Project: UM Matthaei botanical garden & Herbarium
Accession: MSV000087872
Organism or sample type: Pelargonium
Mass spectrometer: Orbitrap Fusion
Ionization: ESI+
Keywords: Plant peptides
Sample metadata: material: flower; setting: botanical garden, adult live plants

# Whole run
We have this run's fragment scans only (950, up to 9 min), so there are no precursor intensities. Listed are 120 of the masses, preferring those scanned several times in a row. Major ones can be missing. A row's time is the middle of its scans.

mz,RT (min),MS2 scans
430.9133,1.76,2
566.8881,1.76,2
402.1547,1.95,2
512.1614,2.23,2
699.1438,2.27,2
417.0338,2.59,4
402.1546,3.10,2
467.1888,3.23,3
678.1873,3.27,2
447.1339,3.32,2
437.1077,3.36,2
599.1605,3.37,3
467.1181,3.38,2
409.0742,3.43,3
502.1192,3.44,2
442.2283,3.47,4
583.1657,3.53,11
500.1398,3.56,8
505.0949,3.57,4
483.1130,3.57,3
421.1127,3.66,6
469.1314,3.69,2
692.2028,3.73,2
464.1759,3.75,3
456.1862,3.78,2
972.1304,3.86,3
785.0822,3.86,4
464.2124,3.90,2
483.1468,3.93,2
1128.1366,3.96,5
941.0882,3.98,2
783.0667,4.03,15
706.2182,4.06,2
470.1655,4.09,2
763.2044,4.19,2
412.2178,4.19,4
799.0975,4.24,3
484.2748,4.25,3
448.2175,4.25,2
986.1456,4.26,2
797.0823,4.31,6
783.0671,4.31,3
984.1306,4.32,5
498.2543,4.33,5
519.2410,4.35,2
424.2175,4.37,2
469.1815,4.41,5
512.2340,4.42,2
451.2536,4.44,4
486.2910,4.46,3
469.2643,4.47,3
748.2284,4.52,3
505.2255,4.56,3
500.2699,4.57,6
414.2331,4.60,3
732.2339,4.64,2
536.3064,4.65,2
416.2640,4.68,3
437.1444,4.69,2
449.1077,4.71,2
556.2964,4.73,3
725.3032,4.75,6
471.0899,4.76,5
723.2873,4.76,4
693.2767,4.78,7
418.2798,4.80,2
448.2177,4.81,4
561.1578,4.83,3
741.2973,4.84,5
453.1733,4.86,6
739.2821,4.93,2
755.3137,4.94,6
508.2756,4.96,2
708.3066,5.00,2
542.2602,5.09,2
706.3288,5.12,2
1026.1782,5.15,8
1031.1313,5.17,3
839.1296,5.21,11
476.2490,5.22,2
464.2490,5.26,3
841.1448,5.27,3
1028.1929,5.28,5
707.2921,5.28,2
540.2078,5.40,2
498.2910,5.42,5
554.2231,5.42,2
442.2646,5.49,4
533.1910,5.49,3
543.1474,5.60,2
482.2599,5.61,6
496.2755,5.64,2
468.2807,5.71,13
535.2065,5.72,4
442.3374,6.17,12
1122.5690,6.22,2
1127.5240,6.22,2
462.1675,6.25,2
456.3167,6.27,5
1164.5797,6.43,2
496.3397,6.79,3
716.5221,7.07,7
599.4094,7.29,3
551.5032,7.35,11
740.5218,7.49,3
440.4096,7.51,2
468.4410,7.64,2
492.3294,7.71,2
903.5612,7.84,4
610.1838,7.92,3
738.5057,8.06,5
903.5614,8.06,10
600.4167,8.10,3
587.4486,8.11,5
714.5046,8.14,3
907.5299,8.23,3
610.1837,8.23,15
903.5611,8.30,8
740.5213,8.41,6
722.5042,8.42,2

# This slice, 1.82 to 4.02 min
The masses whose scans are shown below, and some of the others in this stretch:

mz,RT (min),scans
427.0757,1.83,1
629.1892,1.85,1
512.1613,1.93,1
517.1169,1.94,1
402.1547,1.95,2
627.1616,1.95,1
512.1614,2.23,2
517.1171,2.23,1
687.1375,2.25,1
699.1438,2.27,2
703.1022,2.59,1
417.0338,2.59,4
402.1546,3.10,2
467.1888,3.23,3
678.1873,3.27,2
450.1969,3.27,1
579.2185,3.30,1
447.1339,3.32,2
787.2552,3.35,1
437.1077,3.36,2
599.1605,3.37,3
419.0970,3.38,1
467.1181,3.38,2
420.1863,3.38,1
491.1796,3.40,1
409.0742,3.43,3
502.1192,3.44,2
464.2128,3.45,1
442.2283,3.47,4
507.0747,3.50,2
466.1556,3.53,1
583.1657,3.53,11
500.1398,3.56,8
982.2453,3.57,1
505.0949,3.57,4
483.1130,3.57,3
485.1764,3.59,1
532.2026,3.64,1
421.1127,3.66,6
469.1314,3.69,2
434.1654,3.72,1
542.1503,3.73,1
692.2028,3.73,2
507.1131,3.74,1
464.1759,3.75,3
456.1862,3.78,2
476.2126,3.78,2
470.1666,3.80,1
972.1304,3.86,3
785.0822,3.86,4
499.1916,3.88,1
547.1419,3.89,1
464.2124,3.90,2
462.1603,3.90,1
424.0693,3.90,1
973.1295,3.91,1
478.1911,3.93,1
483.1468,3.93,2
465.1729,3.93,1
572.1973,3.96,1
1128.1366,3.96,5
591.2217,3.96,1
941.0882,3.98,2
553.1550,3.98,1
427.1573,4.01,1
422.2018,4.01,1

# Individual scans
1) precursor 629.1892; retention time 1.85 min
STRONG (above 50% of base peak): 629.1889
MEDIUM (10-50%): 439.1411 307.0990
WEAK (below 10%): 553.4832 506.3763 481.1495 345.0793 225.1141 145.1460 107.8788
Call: C22H38NaO19+; most likely C22H38O19 as [M+Na]+. No structure assigned. Class: Organooxygen compounds.
Peaks: m/z 629.1889 precursor; m/z 439.1411 C15H28NaO13+; m/z 345.0793 C12H18NaO10+; m/z 307.0990 C10H20NaO9+
Candidates for C22H38O19 [M+Na]+, with the chance of each: 45% COC1C(C(=O)O)OC(OC2C(OC3COC(OC(CO)C(O)C(O)CO)C(O)C3O)OCC(O)C2O)C(O)C1O; 55% something else

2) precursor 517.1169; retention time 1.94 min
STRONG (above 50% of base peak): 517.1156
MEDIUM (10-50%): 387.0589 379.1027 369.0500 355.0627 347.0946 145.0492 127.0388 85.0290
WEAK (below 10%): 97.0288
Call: Ion formula probably C19H26NaO15+.
Peaks: m/z 517.1156 precursor; m/z 379.1027 C18H19O9+; m/z 355.0627 C13H16NaO10+; m/z 347.0946 C12H20NaO10+; m/z 145.0492 C6H9O4+; m/z 127.0388 C6H7O3+; m/z 97.0288 C5H5O2+; m/z 85.0290 C4H5O2+

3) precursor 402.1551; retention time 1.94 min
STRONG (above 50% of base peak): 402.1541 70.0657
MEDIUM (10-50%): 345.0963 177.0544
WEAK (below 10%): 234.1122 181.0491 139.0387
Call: Ion formula probably C21H24NO7+.
Peaks: m/z 402.1541 precursor; m/z 345.0963 C18H17O7+ loss of C3H7N; m/z 234.1122 C13H16NO3+; m/z 181.0491 C9H9O4+; m/z 177.0544 C10H9O3+; m/z 139.0387 C7H7O3+; m/z 70.0657 C4H8N+

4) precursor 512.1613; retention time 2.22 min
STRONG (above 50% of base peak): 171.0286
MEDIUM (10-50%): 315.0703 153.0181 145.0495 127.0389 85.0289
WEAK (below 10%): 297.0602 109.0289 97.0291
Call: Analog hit: Fructofuranosyl 6-O-(4-hydroxybenzoyl)-alpha-D-glucopyranoside | O=C(OCC1OC(OC2(CO)OC(CO)C(O)C2O)C(O)C(O)C1O)c1ccc(O)cc1 | [M+NH4]+ | delta +31.9898 | +O2. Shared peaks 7, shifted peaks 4. So [M+NH4]+ of C19H26O15. The link is tentative.
Peaks: m/z 315.0703 C13H15O9+; m/z 171.0286 C7H7O5+; m/z 153.0181 C7H5O4+; m/z 145.0495 C6H9O4+; m/z 127.0389 C6H7O3+; m/z 109.0289 C6H5O2+; m/z 97.0291 C5H5O2+; m/z 85.0289 C4H5O2+

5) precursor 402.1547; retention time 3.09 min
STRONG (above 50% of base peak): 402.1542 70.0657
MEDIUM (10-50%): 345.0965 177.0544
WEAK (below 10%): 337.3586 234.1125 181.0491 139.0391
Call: Ion formula probably C21H24NO7+.
Peaks: m/z 402.1542 precursor; m/z 345.0965 C18H17O7+ loss of C3H7N; m/z 234.1125 C13H16NO3+; m/z 177.0544 C10H9O3+; m/z 139.0391 C7H7O3+; m/z 70.0657 C4H8N+

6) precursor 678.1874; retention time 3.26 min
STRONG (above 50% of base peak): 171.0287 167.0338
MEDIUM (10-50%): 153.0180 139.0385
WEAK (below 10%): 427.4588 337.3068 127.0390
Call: C27H36NO19+; most likely C27H32O19 as [M+NH4]+. No structure assigned. Class: Tannins.
Peaks: m/z 171.0287 C7H7O5+; m/z 167.0338 C8H7O4+; m/z 153.0180 C7H5O4+; m/z 139.0385 C7H7O3+; m/z 127.0390 C6H7O3+

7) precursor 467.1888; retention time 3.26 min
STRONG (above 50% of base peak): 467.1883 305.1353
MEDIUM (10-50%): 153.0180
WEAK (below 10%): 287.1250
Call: C21H32NaO10+; most likely C21H32O10 as [M+Na]+. No structure assigned.
Peaks: m/z 467.1883 precursor; m/z 305.1353 C15H22NaO5+; m/z 287.1250 C15H20NaO4+; m/z 153.0180 C7H5O4+

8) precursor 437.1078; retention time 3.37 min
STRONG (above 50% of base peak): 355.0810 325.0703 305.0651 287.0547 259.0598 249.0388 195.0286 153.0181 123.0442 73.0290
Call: Tentatively taxifolin 3-O-xylopyranoside, O=C1c2c(O)cc(O)cc2OC(c2ccc(O)c(O)c2)C1OC1OCC(O)C(O)C1O or a related isomer (C20H20O11, [M+H]+). Class: Flavonoids.
Peaks: m/z 355.0810 C19H15O7+; m/z 325.0703 C18H13O6+; m/z 305.0651 C15H13O7+; m/z 287.0547 C15H11O6+; m/z 259.0598 C14H11O5+; m/z 249.0388 C12H9O6+; m/z 195.0286 C9H7O5+; m/z 153.0181 C7H5O4+; m/z 123.0442 C7H7O2+; m/z 73.0290 C3H5O2+
Candidates for C20H20O11 [M+H]+, with the chance of each: 20% taxifolin 3-O-xylopyranoside, O=C1c2c(O)cc(O)cc2OC(c2ccc(O)c(O)c2)C1OC1OCC(O)C(O)C1O; 5% O=C1c2c(O)cc(O)cc2OC(c2ccc(O)c(O)c2)C1OC1COC(O)C(O)C1O; 75% something else

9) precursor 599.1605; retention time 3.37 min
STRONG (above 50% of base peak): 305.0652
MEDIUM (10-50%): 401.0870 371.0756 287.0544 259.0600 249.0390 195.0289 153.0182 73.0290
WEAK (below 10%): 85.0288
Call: C26H31O16+; most likely C26H30O16 as [M+H]+. No structure assigned. Class: Flavonoids.
Peaks: m/z 401.0870 C20H17O9+; m/z 371.0756 C19H15O8+; m/z 305.0652 C15H13O7+; m/z 287.0544 C15H11O6+; m/z 259.0600 C14H11O5+; m/z 249.0390 C12H9O6+; m/z 195.0289 C9H7O5+; m/z 153.0182 C7H5O4+; m/z 85.0288 C4H5O2+; m/z 73.0290 C3H5O2+

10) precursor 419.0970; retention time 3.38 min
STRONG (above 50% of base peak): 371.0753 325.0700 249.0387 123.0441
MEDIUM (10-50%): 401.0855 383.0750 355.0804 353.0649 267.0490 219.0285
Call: Appears at about the same time as scan 8, and the two masses fit one molecule, C20H20O11, as [M+H]+ there and [M+H-H2O]+ here. So this ion is probably C20H19O10+.
Peaks: m/z 401.0855 C20H17O9+ loss of H2O; m/z 383.0750 C20H15O8+ loss of 2 H2O; m/z 371.0753 C19H15O8+ loss of CH4O2; m/z 355.0804 C19H15O7+ loss of CH2O2 + H2O; m/z 353.0649 C19H13O7+; m/z 325.0700 C18H13O6+ loss of C2H6O4; m/z 249.0387 C12H9O6+; m/z 219.0285 C11H7O5+; m/z 123.0441 C7H7O2+

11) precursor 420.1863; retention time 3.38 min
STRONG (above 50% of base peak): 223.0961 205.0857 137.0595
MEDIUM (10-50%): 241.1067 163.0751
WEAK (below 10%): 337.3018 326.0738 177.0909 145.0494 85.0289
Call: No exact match. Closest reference: Benzenepentanoic acid, beta-(hexopyranosyloxy)-, O=C(O)CC(CCc1ccccc1)OC1OC(CO)C(O)C(O)C1O ([M+NH4]+ 374.1809), shifted by +46.0055 (+CH2O2). 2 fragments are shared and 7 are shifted. Formula C18H26O10, [M+NH4]+. The formula is firmer than the structure.
Peaks: m/z 241.1067 C12H17O5+; m/z 223.0961 C12H15O4+; m/z 205.0857 C12H13O3+; m/z 177.0909 C11H13O2+; m/z 163.0751 C10H11O2+; m/z 137.0595 C8H9O2+; m/z 85.0289 C4H5O2+

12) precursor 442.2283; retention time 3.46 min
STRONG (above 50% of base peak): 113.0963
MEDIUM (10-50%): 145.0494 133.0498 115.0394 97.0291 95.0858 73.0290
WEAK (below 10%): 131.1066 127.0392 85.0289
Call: C18H36NO11+; most likely C18H32O11 as [M+NH4]+. No structure assigned. Class: Fatty Acyls.
Peaks: m/z 145.0494 C6H9O4+; m/z 133.0498 C5H9O4+; m/z 131.1066 C7H15O2+; m/z 127.0392 C6H7O3+; m/z 115.0394 C5H7O3+; m/z 113.0963 C7H13O+; m/z 97.0291 C5H5O2+; m/z 95.0858 C7H11+; m/z 85.0289 C4H5O2+; m/z 73.0290 C3H5O2+

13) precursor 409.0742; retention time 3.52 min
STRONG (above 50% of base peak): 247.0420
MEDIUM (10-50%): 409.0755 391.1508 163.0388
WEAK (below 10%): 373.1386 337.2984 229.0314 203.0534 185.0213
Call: Tentatively O-Feruloylgalactaric acid, COc1cc(C=CC(=O)OC(C(=O)O)C(O)C(O)C(O)C(=O)O)ccc1O (C16H18O11, [M+Na]+). A better scan would help confirm this.
Peaks: m/z 409.0755 precursor; m/z 247.0420 C7H12NaO8+; m/z 229.0314 C7H10NaO7+; m/z 185.0213 C9H6NaO3+; m/z 163.0388 C9H7O3+
Candidates for C16H18O11 [M+Na]+, with the chance of each: 64% O-Feruloylgalactaric acid, COc1cc(C=CC(=O)OC(C(=O)O)C(O)C(O)C(O)C(=O)O)ccc1O; 36% something else

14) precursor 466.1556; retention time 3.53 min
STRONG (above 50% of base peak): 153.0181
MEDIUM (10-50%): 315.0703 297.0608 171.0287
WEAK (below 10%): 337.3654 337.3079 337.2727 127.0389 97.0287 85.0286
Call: C18H28NO13+; most likely C18H24O13 as [M+NH4]+. No structure assigned.
Peaks: m/z 315.0703 C13H15O9+; m/z 171.0287 C7H7O5+; m/z 153.0181 C7H5O4+; m/z 127.0389 C6H7O3+; m/z 97.0287 C5H5O2+; m/z 85.0286 C4H5O2+

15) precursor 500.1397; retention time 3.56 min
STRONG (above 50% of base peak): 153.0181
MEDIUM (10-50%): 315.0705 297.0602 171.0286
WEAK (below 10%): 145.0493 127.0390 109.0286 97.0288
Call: Level 3: related to the [M+NH4]+ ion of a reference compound, COc1cc(C(=O)O)ccc1OC1OC(COC(=O)c2ccc(O)c(O)c2)C(O)C(O)C1O, with +O (+15.9949 Da). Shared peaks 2, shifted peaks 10. Likely C21H22O13, observed as [M+NH4]+. Most simply an extra oxygen (hydroxylated or oxidized form), position undetermined.
Peaks: m/z 315.0705 C13H15O9+; m/z 297.0602 C13H13O8+; m/z 171.0286 C7H7O5+; m/z 153.0181 C7H5O4+; m/z 145.0493 C6H9O4+; m/z 127.0390 C6H7O3+; m/z 109.0286 C6H5O2+; m/z 97.0288 C5H5O2+

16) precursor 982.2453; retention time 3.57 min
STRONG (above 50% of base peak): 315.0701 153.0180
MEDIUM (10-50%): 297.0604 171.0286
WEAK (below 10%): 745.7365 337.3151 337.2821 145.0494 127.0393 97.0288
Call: Appears at about the same time as scan 15, and the two masses fit one molecule, C21H22O13, as [M+NH4]+ there and [2M+NH4]+ here. The ion is then C42H48NO26+.
Peaks: m/z 315.0701 C13H15O9+; m/z 297.0604 C13H13O8+; m/z 171.0286 C7H7O5+; m/z 153.0180 C7H5O4+; m/z 145.0494 C6H9O4+; m/z 127.0393 C6H7O3+; m/z 97.0288 C5H5O2+

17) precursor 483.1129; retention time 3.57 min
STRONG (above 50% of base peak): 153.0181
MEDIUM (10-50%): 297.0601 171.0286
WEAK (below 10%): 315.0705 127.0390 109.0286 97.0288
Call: Elutes with scan 15, and the two masses fit one molecule, C21H22O13, as [M+NH4]+ there and [M+H]+ here. That would make the ion C21H23O13+.
Peaks: m/z 315.0705 C13H15O9+; m/z 297.0601 C13H13O8+; m/z 171.0286 C7H7O5+; m/z 153.0181 C7H5O4+; m/z 127.0390 C6H7O3+; m/z 109.0286 C6H5O2+; m/z 97.0288 C5H5O2+

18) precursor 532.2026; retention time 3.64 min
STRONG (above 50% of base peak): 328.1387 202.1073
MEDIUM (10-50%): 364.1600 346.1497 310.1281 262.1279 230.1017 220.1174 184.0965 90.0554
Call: Ion formula C23H34NO13+; adduct and structure open. Class: Tannins.
Peaks: m/z 364.1600 C15H26NO9+; m/z 346.1497 C15H24NO8+; m/z 328.1387 C15H22NO7+; m/z 310.1281 C15H20NO6+; m/z 262.1279 C11H20NO6+; m/z 230.1017 C10H16NO5+; m/z 220.1174 C9H18NO5+; m/z 202.1073 C9H16NO4+; m/z 184.0965 C9H14NO3+; m/z 90.0554 C3H8NO2+

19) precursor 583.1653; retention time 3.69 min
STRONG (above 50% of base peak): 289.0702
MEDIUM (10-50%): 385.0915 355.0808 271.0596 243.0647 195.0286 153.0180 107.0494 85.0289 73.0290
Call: C26H31O15+; most likely C26H30O15 as [M+H]+. No structure assigned. Class: Flavonoids.
Peaks: m/z 385.0915 C20H17O8+; m/z 355.0808 C19H15O7+; m/z 289.0702 C15H13O6+; m/z 271.0596 C15H11O5+; m/z 243.0647 C14H11O4+; m/z 195.0286 C9H7O5+; m/z 153.0180 C7H5O4+; m/z 107.0494 C7H7O+; m/z 85.0289 C4H5O2+; m/z 73.0290 C3H5O2+

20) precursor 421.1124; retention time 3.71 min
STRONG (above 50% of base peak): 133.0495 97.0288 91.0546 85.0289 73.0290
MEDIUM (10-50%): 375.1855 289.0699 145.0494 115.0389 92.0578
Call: C20H21O10+; most likely C20H20O10 as [M+H]+. No structure assigned.
Peaks: m/z 289.0699 C15H13O6+; m/z 145.0494 C6H9O4+; m/z 133.0495 C5H9O4+; m/z 115.0389 C5H7O3+; m/z 97.0288 C5H5O2+; m/z 91.0546 C7H7+; m/z 85.0289 C4H5O2+; m/z 73.0290 C3H5O2+
Candidates for C20H20O10 [M+H]+, with the chance of each: 39% O=C1c2c(O)cc(O)cc2OC(c2ccc(O)cc2)C1OC1OC(CO)C(O)C1O; 11% O=C1c2c(O)cc(O)cc2OC(c2cccc(O)c2)C1OC1OC(CO)C(O)C1O; 6% Tetrahydoxy-flavanone pentoside, O=C1c2c(O)cc(O)cc2OC(c2ccc(O)cc2)C1OC1OCC(O)C(O)C1O; 44% something else

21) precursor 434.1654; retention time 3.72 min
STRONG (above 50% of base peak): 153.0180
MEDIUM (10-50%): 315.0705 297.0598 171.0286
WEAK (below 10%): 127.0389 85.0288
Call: C18H28NO11+; most likely C18H24O11 as [M+NH4]+. No structure assigned.
Peaks: m/z 315.0705 C13H15O9+; m/z 171.0286 C7H7O5+; m/z 153.0180 C7H5O4+; m/z 127.0389 C6H7O3+

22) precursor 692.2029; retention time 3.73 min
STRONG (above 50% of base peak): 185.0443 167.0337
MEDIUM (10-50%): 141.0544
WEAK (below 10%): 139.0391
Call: C28H38NO19+; most likely C28H34O19 as [M+NH4]+. No structure assigned. Class: Tannins.
Peaks: m/z 185.0443 C8H9O5+; m/z 167.0337 C8H7O4+; m/z 141.0544 C7H9O3+; m/z 139.0391 C7H7O3+

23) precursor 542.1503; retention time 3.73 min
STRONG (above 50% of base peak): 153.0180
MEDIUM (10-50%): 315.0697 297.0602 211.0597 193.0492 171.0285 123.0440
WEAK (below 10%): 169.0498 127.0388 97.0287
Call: C23H28NO14+; most likely C23H24O14 as [M+NH4]+. No structure assigned.
Peaks: m/z 297.0602 C13H13O8+; m/z 211.0597 C10H11O5+; m/z 193.0492 C10H9O4+; m/z 171.0285 C7H7O5+; m/z 153.0180 C7H5O4+; m/z 127.0388 C6H7O3+; m/z 123.0440 C7H7O2+; m/z 97.0287 C5H5O2+

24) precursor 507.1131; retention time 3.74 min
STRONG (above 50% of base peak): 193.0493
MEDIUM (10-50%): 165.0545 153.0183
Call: Tentatively Cc1cc(=O)c2c(O)cc(OC3OC(COC(=O)c4cc(O)c(O)c(O)c4)C(O)C(O)C3O)cc2o1 or a related isomer (C23H22O13, [M+H]+). Class: Organooxygen compounds.
Peaks: m/z 193.0493 C10H9O4+; m/z 165.0545 C9H9O3+; m/z 153.0183 C7H5O4+
Candidates for C23H22O13 [M+H]+, with the chance of each: 33% Cc1cc(=O)c2c(O)cc(OC3OC(COC(=O)c4cc(O)c(O)c(O)c4)C(O)C(O)C3O)cc2o1; 5% COc1cc2ccc(=O)oc2cc1OC1OC(COC(=O)c2cc(O)c(O)c(O)c2)C(O)C(O)C1O; 62% something else

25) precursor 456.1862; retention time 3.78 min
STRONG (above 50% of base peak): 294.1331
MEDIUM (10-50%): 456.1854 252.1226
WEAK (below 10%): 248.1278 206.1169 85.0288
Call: Ion formula probably C21H30NO10+.
Peaks: m/z 456.1854 precursor; m/z 294.1331 C15H20NO5+; m/z 252.1226 C13H18NO4+; m/z 248.1278 C14H18NO3+; m/z 206.1169 C12H16NO2+

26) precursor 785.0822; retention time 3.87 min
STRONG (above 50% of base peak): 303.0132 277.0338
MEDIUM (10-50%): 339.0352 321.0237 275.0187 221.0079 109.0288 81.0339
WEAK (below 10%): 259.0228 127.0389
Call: Ion formula C34H25O22+; adduct and structure open. Class: Tannins.
Peaks: m/z 339.0352 C14H11O10+; m/z 321.0237 C14H9O9+; m/z 277.0338 C13H9O7+; m/z 275.0187 C13H7O7+; m/z 127.0389 C6H7O3+; m/z 109.0288 C6H5O2+; m/z 81.0339 C5H5O+

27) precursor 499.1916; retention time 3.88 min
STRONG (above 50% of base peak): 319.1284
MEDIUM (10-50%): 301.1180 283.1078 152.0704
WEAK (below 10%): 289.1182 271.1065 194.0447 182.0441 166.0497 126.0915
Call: C22H31N2O11+; most likely C22H30N2O11 as [M+H]+. No structure assigned.
Peaks: m/z 319.1284 C16H19N2O5+; m/z 301.1180 C16H17N2O4+; m/z 289.1182 C15H17N2O4+; m/z 182.0441 C8H8NO4+; m/z 166.0497 C8H8NO3+; m/z 152.0704 C8H10NO2+; m/z 126.0915 C7H12NO+

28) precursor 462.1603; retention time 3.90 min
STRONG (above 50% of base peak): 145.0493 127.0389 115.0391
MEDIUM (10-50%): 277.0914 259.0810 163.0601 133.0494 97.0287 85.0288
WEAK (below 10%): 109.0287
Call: C19H28NO12+; most likely C19H24O12 as [M+NH4]+. No structure assigned.
Peaks: m/z 277.0914 C11H17O8+; m/z 259.0810 C11H15O7+; m/z 163.0601 C6H11O5+; m/z 145.0493 C6H9O4+; m/z 133.0494 C5H9O4+; m/z 127.0389 C6H7O3+; m/z 115.0391 C5H7O3+; m/z 109.0287 C6H5O2+; m/z 97.0287 C5H5O2+; m/z 85.0288 C4H5O2+

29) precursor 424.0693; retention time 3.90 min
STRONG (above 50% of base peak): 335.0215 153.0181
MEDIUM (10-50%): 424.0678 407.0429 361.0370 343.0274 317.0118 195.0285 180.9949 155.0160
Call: Ion formula probably C18H18NO9S+. A better scan would help confirm this.
Peaks: m/z 424.0678 precursor; m/z 407.0429 C18H15O9S+ loss of NH3; m/z 361.0370 C17H13O7S+ loss of CH5NO2; m/z 343.0274 C17H11O6S+; m/z 335.0215 C15H11O7S+ loss of C3H7NO2; m/z 317.0118 C15H9O6S+; m/z 195.0285 C9H7O5+; m/z 180.9949 C8H5O3S+; m/z 155.0160 C7H7O2S+; m/z 153.0181 C7H5O4+

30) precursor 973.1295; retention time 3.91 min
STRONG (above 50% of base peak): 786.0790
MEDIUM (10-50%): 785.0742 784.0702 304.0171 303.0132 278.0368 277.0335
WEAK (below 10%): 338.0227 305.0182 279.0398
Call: Ion formula C41H34NO27+; adduct and structure open. Class: Tannins. What was isolated is the M+1 isotope of that ion.

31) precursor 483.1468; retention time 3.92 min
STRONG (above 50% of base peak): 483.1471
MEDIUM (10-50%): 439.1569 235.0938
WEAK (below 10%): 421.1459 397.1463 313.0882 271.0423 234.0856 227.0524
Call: C20H28NaO12+; most likely C20H28O12 as [M+Na]+. No structure assigned.
Peaks: m/z 483.1471 precursor; m/z 439.1569 C19H28NaO10+ loss of CO2; m/z 397.1463 C17H26NaO9+ loss of C3H2O3; m/z 271.0423 C9H12NaO8+; m/z 235.0938 C11H16NaO4+; m/z 234.0856 C11H15NaO4+•; m/z 227.0524 C8H12NaO6+
Candidates for C20H28O12 [M+Na]+, with the chance of each: 15% COc1cc(CCCO)cc(OC)c1OC1OC(COC(=O)CC(=O)O)C(O)C(O)C1O (in silico); 85% something else

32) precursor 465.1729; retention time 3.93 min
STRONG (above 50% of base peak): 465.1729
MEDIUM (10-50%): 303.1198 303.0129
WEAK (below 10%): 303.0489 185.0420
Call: C21H30NaO10+; most likely C21H30O10 as [M+Na]+. No structure assigned.
Peaks: m/z 465.1729 precursor; m/z 303.1198 C15H20NaO5+; m/z 303.0489 C13H12NaO7+; m/z 185.0420 C6H10NaO5+

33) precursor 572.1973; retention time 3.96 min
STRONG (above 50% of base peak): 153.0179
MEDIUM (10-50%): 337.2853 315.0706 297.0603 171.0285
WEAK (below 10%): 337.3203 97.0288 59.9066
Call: C25H34NO14+; most likely C25H30O14 as [M+NH4]+. No structure assigned.
Peaks: m/z 315.0706 C13H15O9+; m/z 297.0603 C13H13O8+; m/z 171.0285 C7H7O5+; m/z 153.0179 C7H5O4+; m/z 97.0288 C5H5O2+

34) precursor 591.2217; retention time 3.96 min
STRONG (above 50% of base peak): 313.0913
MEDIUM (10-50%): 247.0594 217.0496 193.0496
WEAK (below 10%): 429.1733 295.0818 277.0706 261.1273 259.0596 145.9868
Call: Ranked ion formulas (unconfirmed): C33H35O10+ 0.66. If right, neutral C33H34O10, [M+H]+. Assuming C33H35O10+: peaks explained: 313.0913 C14H17O8+, 295.0818 C14H15O7+, 261.1273 C19H17O+, 259.0596 C14H11O5+, 247.0594 C13H11O5+, 217.0496 C12H9O4+, 193.0496 C10H9O4+.

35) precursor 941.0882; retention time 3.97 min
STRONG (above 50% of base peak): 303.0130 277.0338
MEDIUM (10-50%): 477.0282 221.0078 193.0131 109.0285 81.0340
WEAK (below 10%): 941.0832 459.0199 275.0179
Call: Ion formula probably C40H29O27+. Class: Tannins.
Peaks: m/z 941.0832 precursor; m/z 459.0199 C20H11O13+; m/z 277.0338 C13H9O7+; m/z 275.0179 C13H7O7+; m/z 193.0131 C9H5O5+; m/z 109.0285 C6H5O2+; m/z 81.0340 C5H5O+

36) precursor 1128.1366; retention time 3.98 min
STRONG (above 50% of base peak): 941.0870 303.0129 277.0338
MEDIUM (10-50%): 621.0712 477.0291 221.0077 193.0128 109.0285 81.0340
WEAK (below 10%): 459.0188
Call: Small ions: 109.0285 C6H5O2+, 81.0340 C5H5O+.

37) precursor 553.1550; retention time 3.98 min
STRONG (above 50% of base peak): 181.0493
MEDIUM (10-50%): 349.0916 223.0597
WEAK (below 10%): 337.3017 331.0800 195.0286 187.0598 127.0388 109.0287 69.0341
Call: C25H29O14+; most likely C25H28O14 as [M+H]+. No structure assigned.
Peaks: m/z 349.0916 C17H17O8+; m/z 223.0597 C11H11O5+; m/z 195.0286 C9H7O5+; m/z 187.0598 C8H11O5+; m/z 181.0493 C9H9O4+; m/z 127.0388 C6H7O3+; m/z 109.0287 C6H5O2+; m/z 69.0341 C4H5O+

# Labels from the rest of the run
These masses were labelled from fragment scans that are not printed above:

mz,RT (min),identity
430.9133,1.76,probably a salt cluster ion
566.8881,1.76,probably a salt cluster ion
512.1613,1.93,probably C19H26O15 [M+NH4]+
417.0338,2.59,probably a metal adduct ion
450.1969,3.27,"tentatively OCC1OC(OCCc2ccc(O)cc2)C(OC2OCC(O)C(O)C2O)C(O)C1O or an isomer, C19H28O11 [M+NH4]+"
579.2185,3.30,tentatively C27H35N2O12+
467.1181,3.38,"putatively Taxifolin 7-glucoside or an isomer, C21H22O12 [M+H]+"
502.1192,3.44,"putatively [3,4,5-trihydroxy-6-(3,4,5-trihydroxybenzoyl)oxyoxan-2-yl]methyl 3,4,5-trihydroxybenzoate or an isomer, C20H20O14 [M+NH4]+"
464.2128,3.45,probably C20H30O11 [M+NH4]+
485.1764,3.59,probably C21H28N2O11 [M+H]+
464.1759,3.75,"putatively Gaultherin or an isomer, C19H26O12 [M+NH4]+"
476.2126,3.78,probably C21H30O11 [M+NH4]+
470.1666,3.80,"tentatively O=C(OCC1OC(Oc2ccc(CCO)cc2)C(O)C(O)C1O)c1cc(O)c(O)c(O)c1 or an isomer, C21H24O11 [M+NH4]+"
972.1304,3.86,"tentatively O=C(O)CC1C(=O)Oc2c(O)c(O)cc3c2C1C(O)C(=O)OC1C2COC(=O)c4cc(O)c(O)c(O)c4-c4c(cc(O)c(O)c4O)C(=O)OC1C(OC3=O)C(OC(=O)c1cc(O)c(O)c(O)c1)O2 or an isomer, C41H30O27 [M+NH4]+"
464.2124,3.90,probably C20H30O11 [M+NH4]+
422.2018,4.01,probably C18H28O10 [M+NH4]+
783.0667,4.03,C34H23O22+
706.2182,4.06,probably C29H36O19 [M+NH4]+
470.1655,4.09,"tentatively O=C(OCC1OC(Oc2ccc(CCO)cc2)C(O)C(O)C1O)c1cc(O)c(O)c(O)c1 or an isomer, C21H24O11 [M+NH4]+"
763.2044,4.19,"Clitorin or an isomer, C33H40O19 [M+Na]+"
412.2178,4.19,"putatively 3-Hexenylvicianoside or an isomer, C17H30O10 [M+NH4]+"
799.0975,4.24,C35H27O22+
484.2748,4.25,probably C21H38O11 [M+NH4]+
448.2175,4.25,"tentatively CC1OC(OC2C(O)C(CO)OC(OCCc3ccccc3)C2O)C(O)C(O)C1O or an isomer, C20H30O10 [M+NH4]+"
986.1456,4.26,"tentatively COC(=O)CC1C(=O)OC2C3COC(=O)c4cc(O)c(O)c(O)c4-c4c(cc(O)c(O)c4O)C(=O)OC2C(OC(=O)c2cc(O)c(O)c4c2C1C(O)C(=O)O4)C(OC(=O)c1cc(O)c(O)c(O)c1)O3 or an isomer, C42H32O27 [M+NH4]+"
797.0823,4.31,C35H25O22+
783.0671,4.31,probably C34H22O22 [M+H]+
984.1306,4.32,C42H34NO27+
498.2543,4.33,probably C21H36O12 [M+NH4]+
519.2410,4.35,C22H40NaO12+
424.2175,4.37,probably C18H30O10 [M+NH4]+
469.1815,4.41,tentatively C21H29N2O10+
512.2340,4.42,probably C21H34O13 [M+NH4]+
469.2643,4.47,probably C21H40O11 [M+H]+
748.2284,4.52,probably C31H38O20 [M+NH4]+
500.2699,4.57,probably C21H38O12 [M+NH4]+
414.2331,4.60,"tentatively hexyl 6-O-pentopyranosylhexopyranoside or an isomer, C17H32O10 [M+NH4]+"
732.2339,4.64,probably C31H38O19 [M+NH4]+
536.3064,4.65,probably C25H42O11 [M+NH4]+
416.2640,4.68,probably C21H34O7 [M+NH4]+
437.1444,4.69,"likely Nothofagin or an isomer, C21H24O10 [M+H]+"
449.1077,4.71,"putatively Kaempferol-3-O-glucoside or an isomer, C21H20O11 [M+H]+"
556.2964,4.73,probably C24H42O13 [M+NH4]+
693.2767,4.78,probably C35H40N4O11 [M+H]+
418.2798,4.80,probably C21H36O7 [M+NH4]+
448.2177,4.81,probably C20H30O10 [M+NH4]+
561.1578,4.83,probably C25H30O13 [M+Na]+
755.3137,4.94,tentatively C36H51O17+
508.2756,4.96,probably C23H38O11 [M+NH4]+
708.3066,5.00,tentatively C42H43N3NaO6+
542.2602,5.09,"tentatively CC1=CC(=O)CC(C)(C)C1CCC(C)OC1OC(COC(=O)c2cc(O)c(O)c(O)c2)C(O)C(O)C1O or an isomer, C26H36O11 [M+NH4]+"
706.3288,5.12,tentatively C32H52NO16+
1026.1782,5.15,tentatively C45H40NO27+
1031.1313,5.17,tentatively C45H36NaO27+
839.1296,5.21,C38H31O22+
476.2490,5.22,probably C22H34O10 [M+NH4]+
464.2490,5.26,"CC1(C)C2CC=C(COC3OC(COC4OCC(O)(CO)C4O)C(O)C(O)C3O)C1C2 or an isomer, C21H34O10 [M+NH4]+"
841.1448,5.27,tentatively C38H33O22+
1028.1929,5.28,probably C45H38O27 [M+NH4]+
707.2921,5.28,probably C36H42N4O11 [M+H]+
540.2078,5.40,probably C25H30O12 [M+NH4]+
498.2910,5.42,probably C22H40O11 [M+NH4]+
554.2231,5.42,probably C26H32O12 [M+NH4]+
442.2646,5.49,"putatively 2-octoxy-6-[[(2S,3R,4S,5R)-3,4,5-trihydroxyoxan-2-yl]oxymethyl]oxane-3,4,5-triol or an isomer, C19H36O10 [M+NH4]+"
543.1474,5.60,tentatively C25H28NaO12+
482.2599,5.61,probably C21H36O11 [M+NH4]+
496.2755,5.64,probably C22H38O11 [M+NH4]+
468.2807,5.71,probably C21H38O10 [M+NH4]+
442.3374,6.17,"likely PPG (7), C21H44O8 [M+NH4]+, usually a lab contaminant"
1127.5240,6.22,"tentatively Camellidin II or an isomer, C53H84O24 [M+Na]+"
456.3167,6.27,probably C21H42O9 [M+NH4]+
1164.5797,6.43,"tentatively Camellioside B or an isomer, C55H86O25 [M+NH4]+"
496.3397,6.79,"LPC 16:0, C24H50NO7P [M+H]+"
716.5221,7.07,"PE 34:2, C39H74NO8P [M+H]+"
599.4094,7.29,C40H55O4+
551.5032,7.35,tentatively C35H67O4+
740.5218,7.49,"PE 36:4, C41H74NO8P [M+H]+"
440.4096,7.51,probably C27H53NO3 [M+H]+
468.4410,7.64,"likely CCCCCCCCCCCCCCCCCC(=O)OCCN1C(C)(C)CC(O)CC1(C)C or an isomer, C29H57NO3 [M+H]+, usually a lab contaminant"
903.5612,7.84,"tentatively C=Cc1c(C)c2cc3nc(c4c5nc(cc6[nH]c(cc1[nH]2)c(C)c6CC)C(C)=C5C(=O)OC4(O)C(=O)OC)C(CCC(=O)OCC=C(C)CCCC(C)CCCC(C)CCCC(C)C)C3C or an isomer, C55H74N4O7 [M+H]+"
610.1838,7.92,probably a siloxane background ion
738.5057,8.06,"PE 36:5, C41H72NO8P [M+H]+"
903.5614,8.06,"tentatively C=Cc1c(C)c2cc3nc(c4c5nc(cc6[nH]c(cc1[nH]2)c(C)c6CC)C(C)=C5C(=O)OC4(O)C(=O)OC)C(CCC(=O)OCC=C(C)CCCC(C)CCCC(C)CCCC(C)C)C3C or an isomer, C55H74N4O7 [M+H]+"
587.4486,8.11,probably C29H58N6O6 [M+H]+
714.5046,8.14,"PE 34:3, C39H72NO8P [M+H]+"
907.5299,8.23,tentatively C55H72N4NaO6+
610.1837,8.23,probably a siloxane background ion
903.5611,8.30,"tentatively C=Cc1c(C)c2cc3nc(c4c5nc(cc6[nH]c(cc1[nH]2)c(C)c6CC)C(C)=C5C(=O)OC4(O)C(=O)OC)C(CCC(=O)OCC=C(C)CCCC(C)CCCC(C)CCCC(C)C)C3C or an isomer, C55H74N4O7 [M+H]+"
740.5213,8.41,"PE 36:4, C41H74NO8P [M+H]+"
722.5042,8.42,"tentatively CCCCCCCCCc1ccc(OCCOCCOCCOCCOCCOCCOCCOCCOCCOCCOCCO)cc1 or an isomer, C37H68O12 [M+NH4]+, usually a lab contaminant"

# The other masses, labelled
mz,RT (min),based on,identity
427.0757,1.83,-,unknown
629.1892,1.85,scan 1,probably C22H38O19 [M+Na]+
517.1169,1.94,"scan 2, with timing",probably [M+Na]+ of the molecule that gives 512.1613 (C19H26O15)
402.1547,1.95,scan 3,tentatively C21H24NO7+
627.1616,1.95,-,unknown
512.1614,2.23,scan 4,probably C19H26O15 [M+NH4]+
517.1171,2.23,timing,probably [M+Na]+ of the molecule that gives 512.1614 (C19H26O15)
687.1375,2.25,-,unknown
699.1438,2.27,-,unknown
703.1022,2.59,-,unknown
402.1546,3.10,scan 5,tentatively C21H24NO7+
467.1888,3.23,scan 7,probably C21H32O10 [M+Na]+
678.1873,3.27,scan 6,probably C27H32O19 [M+NH4]+
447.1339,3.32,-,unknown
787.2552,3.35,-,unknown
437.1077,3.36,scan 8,"tentatively taxifolin 3-O-xylopyranoside or an isomer, C20H20O11 [M+H]+"
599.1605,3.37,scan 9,probably C26H30O16 [M+H]+
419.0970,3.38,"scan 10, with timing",probably [M+H-H2O]+ of the molecule that gives 437.1077 (tentatively taxifolin 3-O-xylopyranoside or an isomer)
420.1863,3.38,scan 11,probably C18H26O10 [M+NH4]+
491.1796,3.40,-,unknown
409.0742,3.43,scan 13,"tentatively O-Feruloylgalactaric acid, C16H18O11 [M+Na]+"
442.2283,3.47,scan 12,probably C18H32O11 [M+NH4]+
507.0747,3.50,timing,probably [M+Na]+ of the molecule that gives 502.1192 (C20H20O14)
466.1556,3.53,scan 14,probably C18H24O13 [M+NH4]+
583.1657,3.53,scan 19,probably C26H30O15 [M+H]+
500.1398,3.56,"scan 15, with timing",probably [M+NH4]+ of the molecule that gives 483.1130 (C21H22O13)
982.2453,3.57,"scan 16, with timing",probably [2M+NH4]+ of the molecule that gives 483.1130 (C21H22O13)
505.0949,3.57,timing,probably [M+Na]+ of the molecule that gives 483.1130 (C21H22O13)
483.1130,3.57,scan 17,probably C21H22O13 [M+H]+
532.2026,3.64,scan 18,C23H34NO13+
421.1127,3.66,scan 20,probably C20H20O10 [M+H]+
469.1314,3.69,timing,probably [M+Na]+ of the molecule that gives 464.1759 (putatively Gaultherin or an isomer)
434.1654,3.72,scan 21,probably C18H24O11 [M+NH4]+
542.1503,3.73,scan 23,probably C23H24O14 [M+NH4]+
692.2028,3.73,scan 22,probably C28H34O19 [M+NH4]+
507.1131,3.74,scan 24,"tentatively Cc1cc(=O)c2c(O)cc(OC3OC(COC(=O)c4cc(O)c(O)c(O)c4)C(O)C(O)C3O)cc2o1 or an isomer, C23H22O13 [M+H]+"
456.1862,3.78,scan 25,tentatively C21H30NO10+
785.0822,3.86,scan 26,C34H25O22+
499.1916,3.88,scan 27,probably C22H30N2O11 [M+H]+
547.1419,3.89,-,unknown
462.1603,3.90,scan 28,probably C19H24O12 [M+NH4]+
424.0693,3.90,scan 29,tentatively C18H18NO9S+
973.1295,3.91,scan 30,perhaps an isotope peak of C41H34NO27+
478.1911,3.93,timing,probably [M+NH4]+ of the molecule that gives 483.1468 (C20H28O12)
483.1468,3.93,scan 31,probably C20H28O12 [M+Na]+
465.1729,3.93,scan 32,probably C21H30O10 [M+Na]+
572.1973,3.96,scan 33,probably C25H30O14 [M+NH4]+
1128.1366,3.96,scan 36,unknown
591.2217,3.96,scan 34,unknown
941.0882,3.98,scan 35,tentatively C40H29O27+
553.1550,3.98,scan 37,probably C25H28O14 [M+H]+
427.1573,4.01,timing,probably [M+Na]+ of the molecule that gives 422.2018 (C18H28O10)
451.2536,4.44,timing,probably [M+H-H2O]+ of the molecule that gives 469.2643 (C21H40O11)
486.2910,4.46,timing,probably [M+NH4]+ of the molecule that gives 469.2643 (C21H40O11)
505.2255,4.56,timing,probably [M+Na]+ of the molecule that gives 500.2699 (C21H38O12)
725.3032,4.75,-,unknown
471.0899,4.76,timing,probably [M+Na]+ of the molecule that gives 449.1077 (putatively Kaempferol-3-O-glucoside or an isomer)
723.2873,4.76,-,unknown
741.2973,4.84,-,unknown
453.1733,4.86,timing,probably [M+Na]+ of the molecule that gives 448.2177 (C20H30O10)
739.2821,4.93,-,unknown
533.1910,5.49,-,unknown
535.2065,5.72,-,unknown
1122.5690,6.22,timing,probably [M+NH4]+ of the molecule that gives 1127.5240 (tentatively Camellidin II or an isomer)
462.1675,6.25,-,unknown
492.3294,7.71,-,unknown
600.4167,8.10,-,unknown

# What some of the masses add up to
- At 1.93 min, 2 masses probably come from one molecule, C19H26O15: 512.1613 [M+NH4]+ and 517.1169 [M+Na]+.
- At 2.23 min, 2 masses probably come from one molecule, C19H26O15: 512.1614 [M+NH4]+ and 517.1171 [M+Na]+.
- At 3.36 min, 2 masses probably come from one molecule, tentatively taxifolin 3-O-xylopyranoside or an isomer (C20H20O11): 437.1077 [M+H]+ and 419.0970 [M+H-H2O]+.
- At 3.44 min, 2 masses probably come from one molecule, putatively [3,4,5-trihydroxy-6-(3,4,5-trihydroxybenzoyl)oxyoxan-2-yl]methyl 3,4,5-trihydroxybenzoate or an isomer (C20H20O14): 502.1192 [M+NH4]+ and 507.0747 [M+Na]+.
- At 3.57 min, 4 masses probably come from one molecule, C21H22O13: 483.1130 [M+H]+, 505.0949 [M+Na]+, 500.1398 [M+NH4]+ and 982.2453 [2M+NH4]+.
- At 3.75 min, 2 masses probably come from one molecule, putatively Gaultherin or an isomer (C19H26O12): 464.1759 [M+NH4]+ and 469.1314 [M+Na]+.
- At 3.93 min, 2 masses probably come from one molecule, C20H28O12: 483.1468 [M+Na]+ and 478.1911 [M+NH4]+.
- At 4.01 min, 2 masses probably come from one molecule, C18H28O10: 422.2018 [M+NH4]+ and 427.1573 [M+Na]+.
- At 4.47 min, 3 masses probably come from one molecule, C21H40O11: 469.2643 [M+H]+, 486.2910 [M+NH4]+ and 451.2536 [M+H-H2O]+.
- At 4.57 min, 2 masses probably come from one molecule, C21H38O12: 500.2699 [M+NH4]+ and 505.2255 [M+Na]+.
- At 4.71 min, 2 masses probably come from one molecule, putatively Kaempferol-3-O-glucoside or an isomer (C21H20O11): 449.1077 [M+H]+ and 471.0899 [M+Na]+.
- At 4.81 min, 2 masses probably come from one molecule, C20H30O10: 448.2177 [M+NH4]+ and 453.1733 [M+Na]+.
- At 6.22 min, 2 masses probably come from one molecule, tentatively Camellidin II or an isomer (C53H84O24): 1127.5240 [M+Na]+ and 1122.5690 [M+NH4]+.